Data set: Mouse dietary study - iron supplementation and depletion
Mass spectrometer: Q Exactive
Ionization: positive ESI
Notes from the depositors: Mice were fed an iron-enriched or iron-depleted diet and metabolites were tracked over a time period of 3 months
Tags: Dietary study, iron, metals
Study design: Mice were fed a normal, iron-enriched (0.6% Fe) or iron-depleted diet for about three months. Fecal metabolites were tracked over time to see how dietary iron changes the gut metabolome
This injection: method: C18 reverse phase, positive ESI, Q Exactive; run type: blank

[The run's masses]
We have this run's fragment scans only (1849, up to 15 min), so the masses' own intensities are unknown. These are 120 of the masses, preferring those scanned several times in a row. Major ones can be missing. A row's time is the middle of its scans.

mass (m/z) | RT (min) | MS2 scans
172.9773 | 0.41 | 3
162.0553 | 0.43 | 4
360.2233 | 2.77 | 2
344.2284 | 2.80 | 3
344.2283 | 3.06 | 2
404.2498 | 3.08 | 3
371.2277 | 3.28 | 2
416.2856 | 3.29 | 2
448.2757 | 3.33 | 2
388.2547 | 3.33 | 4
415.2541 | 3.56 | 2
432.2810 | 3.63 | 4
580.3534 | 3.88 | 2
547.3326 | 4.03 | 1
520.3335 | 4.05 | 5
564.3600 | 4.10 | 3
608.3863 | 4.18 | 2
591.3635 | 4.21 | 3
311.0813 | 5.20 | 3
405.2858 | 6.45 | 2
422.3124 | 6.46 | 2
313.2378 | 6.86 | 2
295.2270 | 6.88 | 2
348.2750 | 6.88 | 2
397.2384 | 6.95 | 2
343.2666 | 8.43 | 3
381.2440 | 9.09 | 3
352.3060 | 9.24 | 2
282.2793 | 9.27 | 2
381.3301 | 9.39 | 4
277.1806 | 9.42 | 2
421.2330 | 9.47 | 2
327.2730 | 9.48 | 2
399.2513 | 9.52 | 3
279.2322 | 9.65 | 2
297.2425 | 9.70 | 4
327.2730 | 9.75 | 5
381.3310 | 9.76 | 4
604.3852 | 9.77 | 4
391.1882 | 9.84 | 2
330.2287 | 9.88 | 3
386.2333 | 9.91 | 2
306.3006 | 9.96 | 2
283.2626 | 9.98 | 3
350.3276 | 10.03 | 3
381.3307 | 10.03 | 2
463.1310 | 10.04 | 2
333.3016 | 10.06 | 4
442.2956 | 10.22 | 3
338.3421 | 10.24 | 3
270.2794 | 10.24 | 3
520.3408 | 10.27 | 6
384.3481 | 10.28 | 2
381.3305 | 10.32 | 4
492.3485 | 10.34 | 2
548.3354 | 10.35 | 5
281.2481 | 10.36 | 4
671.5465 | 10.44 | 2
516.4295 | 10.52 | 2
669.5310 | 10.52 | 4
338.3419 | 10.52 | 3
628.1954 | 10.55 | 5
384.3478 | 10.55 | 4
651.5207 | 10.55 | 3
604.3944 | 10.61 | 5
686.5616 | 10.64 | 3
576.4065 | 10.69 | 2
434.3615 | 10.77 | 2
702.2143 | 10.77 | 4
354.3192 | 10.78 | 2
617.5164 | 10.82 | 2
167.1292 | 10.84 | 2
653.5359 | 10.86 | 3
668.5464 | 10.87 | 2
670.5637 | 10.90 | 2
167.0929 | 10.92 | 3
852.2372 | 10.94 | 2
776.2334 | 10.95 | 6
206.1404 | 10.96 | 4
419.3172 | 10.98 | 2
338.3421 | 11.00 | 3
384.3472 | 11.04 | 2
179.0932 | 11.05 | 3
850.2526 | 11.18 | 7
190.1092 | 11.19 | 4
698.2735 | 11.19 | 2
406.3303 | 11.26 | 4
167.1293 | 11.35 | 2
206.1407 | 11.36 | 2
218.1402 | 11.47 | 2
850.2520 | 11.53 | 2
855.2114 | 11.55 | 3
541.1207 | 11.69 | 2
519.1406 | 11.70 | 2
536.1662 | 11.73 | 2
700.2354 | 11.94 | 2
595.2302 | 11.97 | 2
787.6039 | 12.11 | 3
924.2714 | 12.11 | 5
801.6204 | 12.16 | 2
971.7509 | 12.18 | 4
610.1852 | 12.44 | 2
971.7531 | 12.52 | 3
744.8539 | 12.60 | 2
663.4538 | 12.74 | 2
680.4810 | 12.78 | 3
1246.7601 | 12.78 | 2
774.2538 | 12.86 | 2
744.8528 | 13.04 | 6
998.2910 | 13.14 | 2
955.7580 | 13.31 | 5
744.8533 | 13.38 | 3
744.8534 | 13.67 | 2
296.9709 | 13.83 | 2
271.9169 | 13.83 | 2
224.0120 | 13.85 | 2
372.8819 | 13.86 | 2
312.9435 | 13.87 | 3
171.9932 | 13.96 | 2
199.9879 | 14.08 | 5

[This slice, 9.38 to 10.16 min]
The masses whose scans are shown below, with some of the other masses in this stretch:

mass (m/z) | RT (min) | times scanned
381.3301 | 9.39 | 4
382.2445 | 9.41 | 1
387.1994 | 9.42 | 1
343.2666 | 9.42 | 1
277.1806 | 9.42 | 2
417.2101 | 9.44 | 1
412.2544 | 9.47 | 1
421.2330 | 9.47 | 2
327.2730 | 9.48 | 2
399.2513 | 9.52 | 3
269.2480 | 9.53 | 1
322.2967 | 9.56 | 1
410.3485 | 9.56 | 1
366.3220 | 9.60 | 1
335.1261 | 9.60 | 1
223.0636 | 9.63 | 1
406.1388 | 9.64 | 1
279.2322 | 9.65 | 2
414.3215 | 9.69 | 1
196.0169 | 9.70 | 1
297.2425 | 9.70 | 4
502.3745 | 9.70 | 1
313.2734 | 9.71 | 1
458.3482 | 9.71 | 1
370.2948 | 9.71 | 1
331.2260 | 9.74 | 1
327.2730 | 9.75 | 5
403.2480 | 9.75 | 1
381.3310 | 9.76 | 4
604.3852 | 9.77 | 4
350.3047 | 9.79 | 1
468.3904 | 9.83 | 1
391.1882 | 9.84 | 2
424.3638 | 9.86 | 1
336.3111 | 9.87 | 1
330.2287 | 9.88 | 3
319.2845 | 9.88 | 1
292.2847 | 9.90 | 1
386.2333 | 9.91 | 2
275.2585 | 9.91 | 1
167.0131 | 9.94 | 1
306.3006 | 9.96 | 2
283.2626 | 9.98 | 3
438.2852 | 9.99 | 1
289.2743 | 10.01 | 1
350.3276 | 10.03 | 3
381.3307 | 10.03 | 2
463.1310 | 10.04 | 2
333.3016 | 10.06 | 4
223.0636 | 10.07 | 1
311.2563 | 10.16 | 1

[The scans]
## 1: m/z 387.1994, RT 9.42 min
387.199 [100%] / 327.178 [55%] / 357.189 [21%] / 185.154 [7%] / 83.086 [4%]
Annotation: Ion formula probably C17H32NaO8+.
Peaks: m/z 83.086 C6H11+; m/z 185.154 C11H21O2+; m/z 327.178 C15H28NaO6+ (loss of C2H4O2); m/z 357.189 C16H30NaO7+ (loss of CH2O); m/z 387.199 C17H32NaO8+ precursor

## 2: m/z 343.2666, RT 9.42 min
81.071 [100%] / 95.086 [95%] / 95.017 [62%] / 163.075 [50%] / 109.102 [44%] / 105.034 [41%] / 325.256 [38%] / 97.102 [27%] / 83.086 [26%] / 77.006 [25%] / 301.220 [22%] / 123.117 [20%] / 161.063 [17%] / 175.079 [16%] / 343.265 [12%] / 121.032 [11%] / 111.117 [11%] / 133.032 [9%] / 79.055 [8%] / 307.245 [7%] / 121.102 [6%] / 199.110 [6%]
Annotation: Formula candidates: C20H39O2S+, score 0.74. If C20H39O2S+: fragments: 325.256 C20H37OS+, 301.220 C17H33O2S+, 175.079 C8H15O2S+, 161.063 C7H13O2S+, 133.032 C5H9O2S+, 123.117 C9H15+, 121.102 C9H13+, 121.032 C4H9O2S+, 111.117 C8H15+, 109.102 C8H13+, 97.102 C7H13+, 95.086 C7H11+, 95.017 C2H7O2S+, 83.086 C6H11+, 81.071 C6H9+, 79.055 C6H7+, 77.006 C2H5OS+. Precursor loses H2O to 325.256, C3H6 to 301.220.

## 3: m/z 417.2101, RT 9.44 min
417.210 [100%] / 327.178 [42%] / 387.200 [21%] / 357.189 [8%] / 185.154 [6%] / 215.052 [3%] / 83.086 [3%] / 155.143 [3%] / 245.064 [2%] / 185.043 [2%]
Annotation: C18H34NaO9+; most likely C18H34O9 as [M+Na]+. No structure assigned. This ion alone may not settle the call.
Peaks: m/z 83.086 C6H11+; m/z 155.143 C10H19O+; m/z 185.043 C6H10NaO5+; m/z 185.154 C11H21O2+; m/z 245.064 C8H14NaO7+ (loss of C10H20O2); m/z 327.178 C15H28NaO6+ (loss of C3H6O3); m/z 357.189 C16H30NaO7+ (loss of C2H4O2); m/z 387.200 C17H32NaO8+ (loss of CH2O); m/z 417.210 C18H34NaO9+ precursor

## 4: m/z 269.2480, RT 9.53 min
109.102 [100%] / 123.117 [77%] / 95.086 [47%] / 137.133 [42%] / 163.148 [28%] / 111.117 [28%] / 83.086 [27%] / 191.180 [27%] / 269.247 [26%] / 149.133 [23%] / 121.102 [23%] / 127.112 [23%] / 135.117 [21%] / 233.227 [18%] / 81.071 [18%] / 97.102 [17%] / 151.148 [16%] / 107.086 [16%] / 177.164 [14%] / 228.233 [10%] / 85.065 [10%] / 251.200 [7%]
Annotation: C17H33O2+; most likely C17H32O2 as [M+H]+. No structure assigned.
Peaks: m/z 81.071 C6H9+ (loss of C11H24O2); m/z 83.086 C6H11+ (loss of C11H22O2); m/z 85.065 C5H9O+ (loss of C12H24O); m/z 95.086 C7H11+ (loss of C10H22O2); m/z 97.102 C7H13+ (loss of C10H20O2); m/z 107.086 C8H11+; m/z 109.102 C8H13+ (loss of C9H20O2); m/z 111.117 C8H15+ (loss of C9H18O2); m/z 121.102 C9H13+; m/z 123.117 C9H15+ (loss of C8H18O2); m/z 127.112 C8H15O+ (loss of C9H18O); m/z 135.117 C10H15+; m/z 137.133 C10H17+ (loss of C7H16O2); m/z 151.148 C11H19+ (loss of C6H14O2); m/z 191.180 C14H23+; m/z 233.227 C17H29+ (loss of 2 H2O); m/z 269.247 C17H33O2+ precursor

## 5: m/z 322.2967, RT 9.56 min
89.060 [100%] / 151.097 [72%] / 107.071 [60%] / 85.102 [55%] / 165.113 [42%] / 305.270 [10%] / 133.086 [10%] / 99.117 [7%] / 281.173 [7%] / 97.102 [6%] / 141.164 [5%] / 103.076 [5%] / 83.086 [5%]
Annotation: Tentatively 2-[2-(2-undecoxyethoxy)ethoxy]ethanol, CCCCCCCCCCCOCCOCCOCCO or a related isomer (C17H36O4, [M+NH4]+). Class: Organooxygen compounds.
Peaks: m/z 83.086 C6H11+; m/z 85.102 C6H13+; m/z 97.102 C7H13+; m/z 99.117 C7H15+; m/z 103.076 C5H11O2+; m/z 107.071 C4H11O3+; m/z 141.164 C10H21+; m/z 151.097 C6H15O4+ (loss of C11H25N); m/z 165.113 C7H17O4+ (loss of C10H23N); m/z 305.270 C17H37O4+ (loss of NH3)

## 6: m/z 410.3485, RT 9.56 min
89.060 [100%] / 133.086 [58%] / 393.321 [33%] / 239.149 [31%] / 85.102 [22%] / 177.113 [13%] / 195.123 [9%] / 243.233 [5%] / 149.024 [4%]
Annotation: Tentatively 2-[2-[2-[2-(2-undecoxyethoxy)ethoxy]ethoxy]ethoxy]ethanol, CCCCCCCCCCCOCCOCCOCCOCCOCCO or a related isomer (C21H44O6, [M+NH4]+). Class: Organooxygen compounds.
Peaks: m/z 85.102 C6H13+; m/z 195.123 C8H19O5+; m/z 239.149 C10H23O6+ (loss of C11H25N); m/z 393.321 C21H45O6+ (loss of NH3)

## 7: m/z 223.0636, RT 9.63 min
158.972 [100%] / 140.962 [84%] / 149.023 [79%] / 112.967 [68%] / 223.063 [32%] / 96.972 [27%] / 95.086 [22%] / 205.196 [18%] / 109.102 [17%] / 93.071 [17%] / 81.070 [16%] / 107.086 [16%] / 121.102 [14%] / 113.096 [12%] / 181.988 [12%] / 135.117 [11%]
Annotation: Low-mass fragments fit 113.096 C7H13O+, 107.086 C8H11+, 95.086 C7H11+, 93.071 C7H9+, 81.070 C6H9+.

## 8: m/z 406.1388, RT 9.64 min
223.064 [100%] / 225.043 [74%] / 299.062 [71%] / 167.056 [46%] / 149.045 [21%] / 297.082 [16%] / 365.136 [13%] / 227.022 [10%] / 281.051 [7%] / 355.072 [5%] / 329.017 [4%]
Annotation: Reads as siloxane background ion.

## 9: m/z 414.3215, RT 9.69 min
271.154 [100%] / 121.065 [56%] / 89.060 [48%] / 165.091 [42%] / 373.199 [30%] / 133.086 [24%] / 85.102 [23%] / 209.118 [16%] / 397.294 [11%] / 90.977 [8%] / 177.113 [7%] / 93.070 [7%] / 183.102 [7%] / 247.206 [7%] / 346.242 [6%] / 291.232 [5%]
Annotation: C23H44NO5+; most likely C23H40O5 as [M+NH4]+. No structure assigned.
Peaks: m/z 85.102 C6H13+; m/z 93.070 C7H9+; m/z 121.065 C8H9O+; m/z 165.091 C10H13O2+; m/z 183.102 C10H15O3+; m/z 209.118 C12H17O3+; m/z 271.154 C14H23O5+ (loss of C9H21N)

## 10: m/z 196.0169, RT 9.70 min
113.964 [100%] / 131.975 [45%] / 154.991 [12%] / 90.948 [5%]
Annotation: Reads as inorganic or metal-containing ion.

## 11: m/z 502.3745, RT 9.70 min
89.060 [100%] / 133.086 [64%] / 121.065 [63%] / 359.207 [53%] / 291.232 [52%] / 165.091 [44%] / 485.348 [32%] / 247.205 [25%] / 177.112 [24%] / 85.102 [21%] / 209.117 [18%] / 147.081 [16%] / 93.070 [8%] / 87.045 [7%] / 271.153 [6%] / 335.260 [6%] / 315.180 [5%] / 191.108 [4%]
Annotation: C27H52NO7+; most likely C27H48O7 as [M+NH4]+. No structure assigned. Class: Benzene and substituted derivatives.
Peaks: m/z 85.102 C6H13+; m/z 87.045 C4H7O2+; m/z 93.070 C7H9+; m/z 121.065 C8H9O+; m/z 147.081 C10H11O+; m/z 165.091 C10H13O2+; m/z 191.108 C12H15O2+; m/z 209.117 C12H17O3+; m/z 359.207 C18H31O7+ (loss of C9H21N); m/z 485.348 C27H49O7+ (loss of NH3)
Ranked candidates for C27H48O7 [M+NH4]+: 21% CCCCCCC(C)(C)c1ccc(OCCOCCOCCOCCOCCOCCO)cc1; 14% CCCCCCCCCc1ccc(OCCOCCOCCOCCOCCOCCO)cc1; 65% not listed

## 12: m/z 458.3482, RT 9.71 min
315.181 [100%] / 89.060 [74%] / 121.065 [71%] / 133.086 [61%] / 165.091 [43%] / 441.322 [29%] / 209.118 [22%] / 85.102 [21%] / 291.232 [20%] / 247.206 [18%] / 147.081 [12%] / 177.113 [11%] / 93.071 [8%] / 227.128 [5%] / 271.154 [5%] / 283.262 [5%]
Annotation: C25H48NO6+; most likely C25H44O6 as [M+NH4]+. No structure assigned. Class: Benzene and substituted derivatives.
Peaks: m/z 85.102 C6H13+; m/z 93.071 C7H9+; m/z 121.065 C8H9O+; m/z 147.081 C10H11O+; m/z 165.091 C10H13O2+; m/z 209.118 C12H17O3+; m/z 227.128 C12H19O4+; m/z 247.206 C17H27O+; m/z 271.154 C14H23O5+ (loss of C11H25NO); m/z 315.181 C16H27O6+ (loss of C9H21N); m/z 441.322 C25H45O6+ (loss of NH3)
Ranked candidates for C25H44O6 [M+NH4]+: 28% CCCCCCC(C)(C)c1ccc(OCCOCCOCCOCCOCCO)cc1; 14% CCCCCCCCCc1ccc(OCCOCCOCCOCCOCCO)cc1; 58% not listed

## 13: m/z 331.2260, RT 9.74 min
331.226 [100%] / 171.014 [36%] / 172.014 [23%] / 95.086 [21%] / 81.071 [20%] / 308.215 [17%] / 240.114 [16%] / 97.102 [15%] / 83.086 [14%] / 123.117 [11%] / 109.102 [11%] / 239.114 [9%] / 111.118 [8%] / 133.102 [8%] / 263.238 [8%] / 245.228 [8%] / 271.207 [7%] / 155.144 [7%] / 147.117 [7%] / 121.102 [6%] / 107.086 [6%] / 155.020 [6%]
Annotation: Precursor loses C2H4O2 to 271.207. Low-mass fragments fit 155.144 C10H19O+, 147.117 C11H15+, 133.102 C10H13+, 123.117 C9H15+, 121.102 C9H13+, 111.118 C8H15+, 109.102 C8H13+, 107.086 C8H11+, 97.102 C7H13+, 95.086 C7H11+, 83.086 C6H11+, 81.071 C6H9+.

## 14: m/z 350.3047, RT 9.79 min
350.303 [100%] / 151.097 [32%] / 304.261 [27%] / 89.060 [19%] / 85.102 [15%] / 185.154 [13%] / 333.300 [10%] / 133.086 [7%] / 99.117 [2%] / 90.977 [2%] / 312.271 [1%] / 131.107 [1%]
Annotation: Low-mass fragments fit 133.086 C6H13O3+, 99.117 C7H15+, 89.060 C4H9O2+, 85.102 C6H13+.

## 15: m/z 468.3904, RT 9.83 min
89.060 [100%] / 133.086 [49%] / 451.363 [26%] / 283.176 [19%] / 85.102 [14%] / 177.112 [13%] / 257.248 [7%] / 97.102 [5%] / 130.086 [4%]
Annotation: C24H54NO7+; most likely C24H50O7 as [M+NH4]+. No structure assigned. Class: Organooxygen compounds.
Peaks: m/z 85.102 C6H13+; m/z 97.102 C7H13+; m/z 257.248 C16H33O2+; m/z 283.176 C12H27O7+ (loss of C12H27N); m/z 451.363 C24H51O7+ (loss of NH3)
Ranked candidates for C24H50O7 [M+NH4]+: 38% Hexaethylene glycol monododecyl ether, CCCCCCCCCCCCOCCOCCOCCOCCOCCOCCO; 5% CCCCCCCCCCC(C)OCCOCCOCCOCCOCCOCCO (in silico); 57% not listed

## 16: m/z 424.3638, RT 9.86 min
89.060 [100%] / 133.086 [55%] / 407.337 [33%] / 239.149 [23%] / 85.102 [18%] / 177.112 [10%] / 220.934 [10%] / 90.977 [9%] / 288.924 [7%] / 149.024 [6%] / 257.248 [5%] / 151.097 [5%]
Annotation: Likely Laureth-5, CCCCCCCCCCCCOCCOCCOCCOCCOCCO or a close isomer (C22H46O6, [M+NH4]+). Class: Organooxygen compounds.
Peaks: m/z 85.102 C6H13+; m/z 151.097 C6H15O4+; m/z 239.149 C10H23O6+ (loss of C12H27N); m/z 407.337 C22H47O6+ (loss of NH3)

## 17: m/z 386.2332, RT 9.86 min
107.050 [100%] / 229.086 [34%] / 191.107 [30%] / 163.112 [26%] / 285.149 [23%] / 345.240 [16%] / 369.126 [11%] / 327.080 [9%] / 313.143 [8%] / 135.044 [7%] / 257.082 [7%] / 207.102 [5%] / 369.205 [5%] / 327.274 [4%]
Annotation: C23H32NO4+; most likely C23H28O4 as [M+NH4]+. No structure assigned. Class: Benzene and substituted derivatives.
Peaks: m/z 107.050 C7H7O+; m/z 135.044 C8H7O2+; m/z 163.112 C11H15O+; m/z 191.107 C12H15O2+ (loss of C11H17NO2); m/z 207.102 C12H15O3+ (loss of C11H17NO); m/z 229.086 C14H13O3+ (loss of C9H19NO); m/z 257.082 C15H13O4+ (loss of C8H19N); m/z 285.149 C18H21O3+ (loss of C5H11NO)
Ranked candidates for C23H28O4 [M+NH4]+: 12% CC(C)(C)c1cc(C=O)cc(Cc2cc(C=O)cc(C(C)(C)C)c2O)c1O; 3% CC(C)(C)c1cc(Cc2ccc(OC=O)c(C(C)(C)C)c2)ccc1OC=O (in silico); 85% not listed

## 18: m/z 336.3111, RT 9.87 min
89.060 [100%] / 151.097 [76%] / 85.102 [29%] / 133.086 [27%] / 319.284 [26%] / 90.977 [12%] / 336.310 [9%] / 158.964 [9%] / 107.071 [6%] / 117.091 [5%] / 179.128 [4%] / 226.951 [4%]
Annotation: Likely Triethylene Glycol Monododecyl Ether, CCCCCCCCCCCCOCCOCCOCCO or a close isomer (C18H38O4, [M+NH4]+). Class: Organooxygen compounds.
Peaks: m/z 85.102 C6H13+; m/z 107.071 C4H11O3+; m/z 117.091 C6H13O2+; m/z 151.097 C6H15O4+ (loss of C12H27N); m/z 179.128 C8H19O4+ (loss of C10H23N); m/z 319.284 C18H39O4+ (loss of NH3); m/z 336.310 C18H42NO4+ precursor

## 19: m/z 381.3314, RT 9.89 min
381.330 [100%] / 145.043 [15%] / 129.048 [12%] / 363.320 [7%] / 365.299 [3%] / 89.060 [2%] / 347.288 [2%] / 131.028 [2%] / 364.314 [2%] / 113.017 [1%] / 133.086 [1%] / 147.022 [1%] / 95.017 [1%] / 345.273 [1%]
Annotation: Low-mass fragments fit 133.086 C6H13O3+, 89.060 C4H9O2+.

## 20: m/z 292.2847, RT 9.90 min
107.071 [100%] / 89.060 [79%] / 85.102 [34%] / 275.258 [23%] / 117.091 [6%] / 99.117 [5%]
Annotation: Tentatively 2-(2-dodecoxyethoxy)ethanol, CCCCCCCCCCCCOCCOCCO or a related isomer (C16H34O3, [M+NH4]+). Class: Organooxygen compounds.
Peaks: m/z 85.102 C6H13+; m/z 99.117 C7H15+; m/z 107.071 C4H11O3+ (loss of C12H27N); m/z 117.091 C6H13O2+

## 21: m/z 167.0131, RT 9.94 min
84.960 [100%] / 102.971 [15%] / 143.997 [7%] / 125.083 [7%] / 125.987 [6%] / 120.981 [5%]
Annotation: Reads as inorganic or metal-containing ion.

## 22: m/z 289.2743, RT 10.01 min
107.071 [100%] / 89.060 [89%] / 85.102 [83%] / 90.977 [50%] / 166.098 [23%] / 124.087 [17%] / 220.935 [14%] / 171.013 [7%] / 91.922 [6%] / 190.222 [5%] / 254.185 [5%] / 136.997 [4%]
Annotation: C17H37O3+; most likely C17H36O3 as [M+H]+. No structure assigned. A better scan would help confirm this.
Peaks: m/z 85.102 C6H13+; m/z 107.071 C4H11O3+ (loss of C13H26)

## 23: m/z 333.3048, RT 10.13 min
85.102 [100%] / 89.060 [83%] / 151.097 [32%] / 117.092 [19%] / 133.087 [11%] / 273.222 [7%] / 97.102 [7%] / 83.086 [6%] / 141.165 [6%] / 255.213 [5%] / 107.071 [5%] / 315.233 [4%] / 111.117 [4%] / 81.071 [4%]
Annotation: Low-mass fragments fit 141.165 C10H21+, 133.087 C6H13O3+, 117.092 C6H13O2+, 97.102 C7H13+, 89.060 C4H9O2+, 85.102 C6H13+, 83.086 C6H11+.

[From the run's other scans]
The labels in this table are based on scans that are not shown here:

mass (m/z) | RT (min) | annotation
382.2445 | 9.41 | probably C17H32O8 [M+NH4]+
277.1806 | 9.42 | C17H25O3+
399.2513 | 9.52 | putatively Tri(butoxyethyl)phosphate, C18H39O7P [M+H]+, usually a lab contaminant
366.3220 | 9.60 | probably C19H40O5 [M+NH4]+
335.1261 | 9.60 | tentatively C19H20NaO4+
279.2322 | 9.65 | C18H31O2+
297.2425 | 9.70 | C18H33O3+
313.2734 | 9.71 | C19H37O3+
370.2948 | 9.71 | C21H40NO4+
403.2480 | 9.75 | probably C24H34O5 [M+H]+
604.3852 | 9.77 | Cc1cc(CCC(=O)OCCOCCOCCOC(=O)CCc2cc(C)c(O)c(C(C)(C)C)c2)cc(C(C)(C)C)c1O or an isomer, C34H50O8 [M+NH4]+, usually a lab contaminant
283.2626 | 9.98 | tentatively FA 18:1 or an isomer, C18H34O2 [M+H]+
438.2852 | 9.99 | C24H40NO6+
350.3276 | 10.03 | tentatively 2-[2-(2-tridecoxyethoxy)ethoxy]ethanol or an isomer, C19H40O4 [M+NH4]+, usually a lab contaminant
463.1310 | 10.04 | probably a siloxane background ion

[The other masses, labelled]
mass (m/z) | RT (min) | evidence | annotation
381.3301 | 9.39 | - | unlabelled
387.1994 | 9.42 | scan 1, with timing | probably [M+Na]+ of the molecule that gives 382.2445 (C17H32O8)
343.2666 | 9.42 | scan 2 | unlabelled
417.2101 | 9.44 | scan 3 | probably C18H34O9 [M+Na]+
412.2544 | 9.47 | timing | probably [M+NH4]+ of the molecule that gives 417.2101 (C18H34O9)
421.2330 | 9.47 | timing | probably [M+Na]+ of the molecule that gives 399.2513 (putatively Tri(butoxyethyl)phosphate), usually a lab contaminant
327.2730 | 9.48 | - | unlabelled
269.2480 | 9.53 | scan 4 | probably C17H32O2 [M+H]+
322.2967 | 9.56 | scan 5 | tentatively 2-[2-(2-undecoxyethoxy)ethoxy]ethanol or an isomer, C17H36O4 [M+NH4]+, usually a lab contaminant
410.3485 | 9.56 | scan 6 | tentatively 2-[2-[2-[2-(2-undecoxyethoxy)ethoxy]ethoxy]ethoxy]ethanol or an isomer, C21H44O6 [M+NH4]+, usually a lab contaminant
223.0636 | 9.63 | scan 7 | unlabelled
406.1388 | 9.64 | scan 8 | probably a siloxane background ion
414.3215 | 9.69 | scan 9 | probably C23H40O5 [M+NH4]+
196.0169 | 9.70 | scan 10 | probably an inorganic or metal-containing ion
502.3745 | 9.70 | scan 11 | probably C27H48O7 [M+NH4]+
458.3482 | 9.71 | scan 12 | probably C25H44O6 [M+NH4]+
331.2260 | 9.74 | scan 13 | unlabelled
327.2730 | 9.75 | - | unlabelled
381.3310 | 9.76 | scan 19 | unlabelled
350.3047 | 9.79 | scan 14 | unlabelled
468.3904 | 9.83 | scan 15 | probably C24H50O7 [M+NH4]+
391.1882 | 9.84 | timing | probably [M+Na]+ of the molecule that gives 386.2333 (C23H28O4)
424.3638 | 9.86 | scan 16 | likely Laureth-5 or an isomer, C22H46O6 [M+NH4]+, usually a lab contaminant
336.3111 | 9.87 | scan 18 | likely Triethylene Glycol Monododecyl Ether or an isomer, C18H38O4 [M+NH4]+, usually a lab contaminant
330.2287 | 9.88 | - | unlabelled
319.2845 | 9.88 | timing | probably [M+H]+ of the molecule that gives 336.3111 (likely Triethylene Glycol Monododecyl Ether or an isomer), usually a lab contaminant
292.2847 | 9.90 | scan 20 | tentatively 2-(2-dodecoxyethoxy)ethanol or an isomer, C16H34O3 [M+NH4]+, usually a lab contaminant
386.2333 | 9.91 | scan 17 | probably C23H28O4 [M+NH4]+
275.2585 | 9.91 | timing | probably [M+H]+ of the molecule that gives 292.2847 (tentatively 2-(2-dodecoxyethoxy)ethanol or an isomer), usually a lab contaminant
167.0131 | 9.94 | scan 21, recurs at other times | probably an inorganic or metal-containing ion (perhaps background, or a peak's tail)
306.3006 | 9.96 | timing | probably [M+NH4]+ of the molecule that gives 289.2743 (C17H36O3)
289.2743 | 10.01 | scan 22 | probably C17H36O3 [M+H]+
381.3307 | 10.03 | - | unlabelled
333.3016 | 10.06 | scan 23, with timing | probably [M+H]+ of the molecule that gives 350.3276 (tentatively 2-[2-(2-tridecoxyethoxy)ethoxy]ethanol or an isomer), usually a lab contaminant
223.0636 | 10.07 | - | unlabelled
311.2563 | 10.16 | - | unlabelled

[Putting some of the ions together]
- At 9.41 min, 2 masses probably come from one molecule, C17H32O8: 382.2445 [M+NH4]+ and 387.1994 [M+Na]+.
- At 9.44 min, 2 masses probably come from one molecule, C18H34O9: 417.2101 [M+Na]+ and 412.2544 [M+NH4]+.
- At 9.52 min, 2 masses probably come from one molecule, putatively Tri(butoxyethyl)phosphate (C18H39O7P), usually a lab contaminant: 399.2513 [M+H]+ and 421.2330 [M+Na]+.
- At 9.87 min, 2 masses probably come from one molecule, likely Triethylene Glycol Monododecyl Ether or an isomer (C18H38O4), usually a lab contaminant: 336.3111 [M+NH4]+ and 319.2845 [M+H]+.
- At 9.90 min, 2 masses probably come from one molecule, tentatively 2-(2-dodecoxyethoxy)ethanol or an isomer (C16H34O3), usually a lab contaminant: 292.2847 [M+NH4]+ and 275.2585 [M+H]+.
- At 9.91 min, 2 masses probably come from one molecule, C23H28O4: 386.2333 [M+NH4]+ and 391.1882 [M+Na]+.
- At 10.01 min, 2 masses probably come from one molecule, C17H36O3: 289.2743 [M+H]+ and 306.3006 [M+NH4]+.
- At 10.03 min, 2 masses probably come from one molecule, tentatively 2-[2-(2-tridecoxyethoxy)ethoxy]ethanol or an isomer (C19H40O4), usually a lab contaminant: 350.3276 [M+NH4]+ and 333.3016 [M+H]+.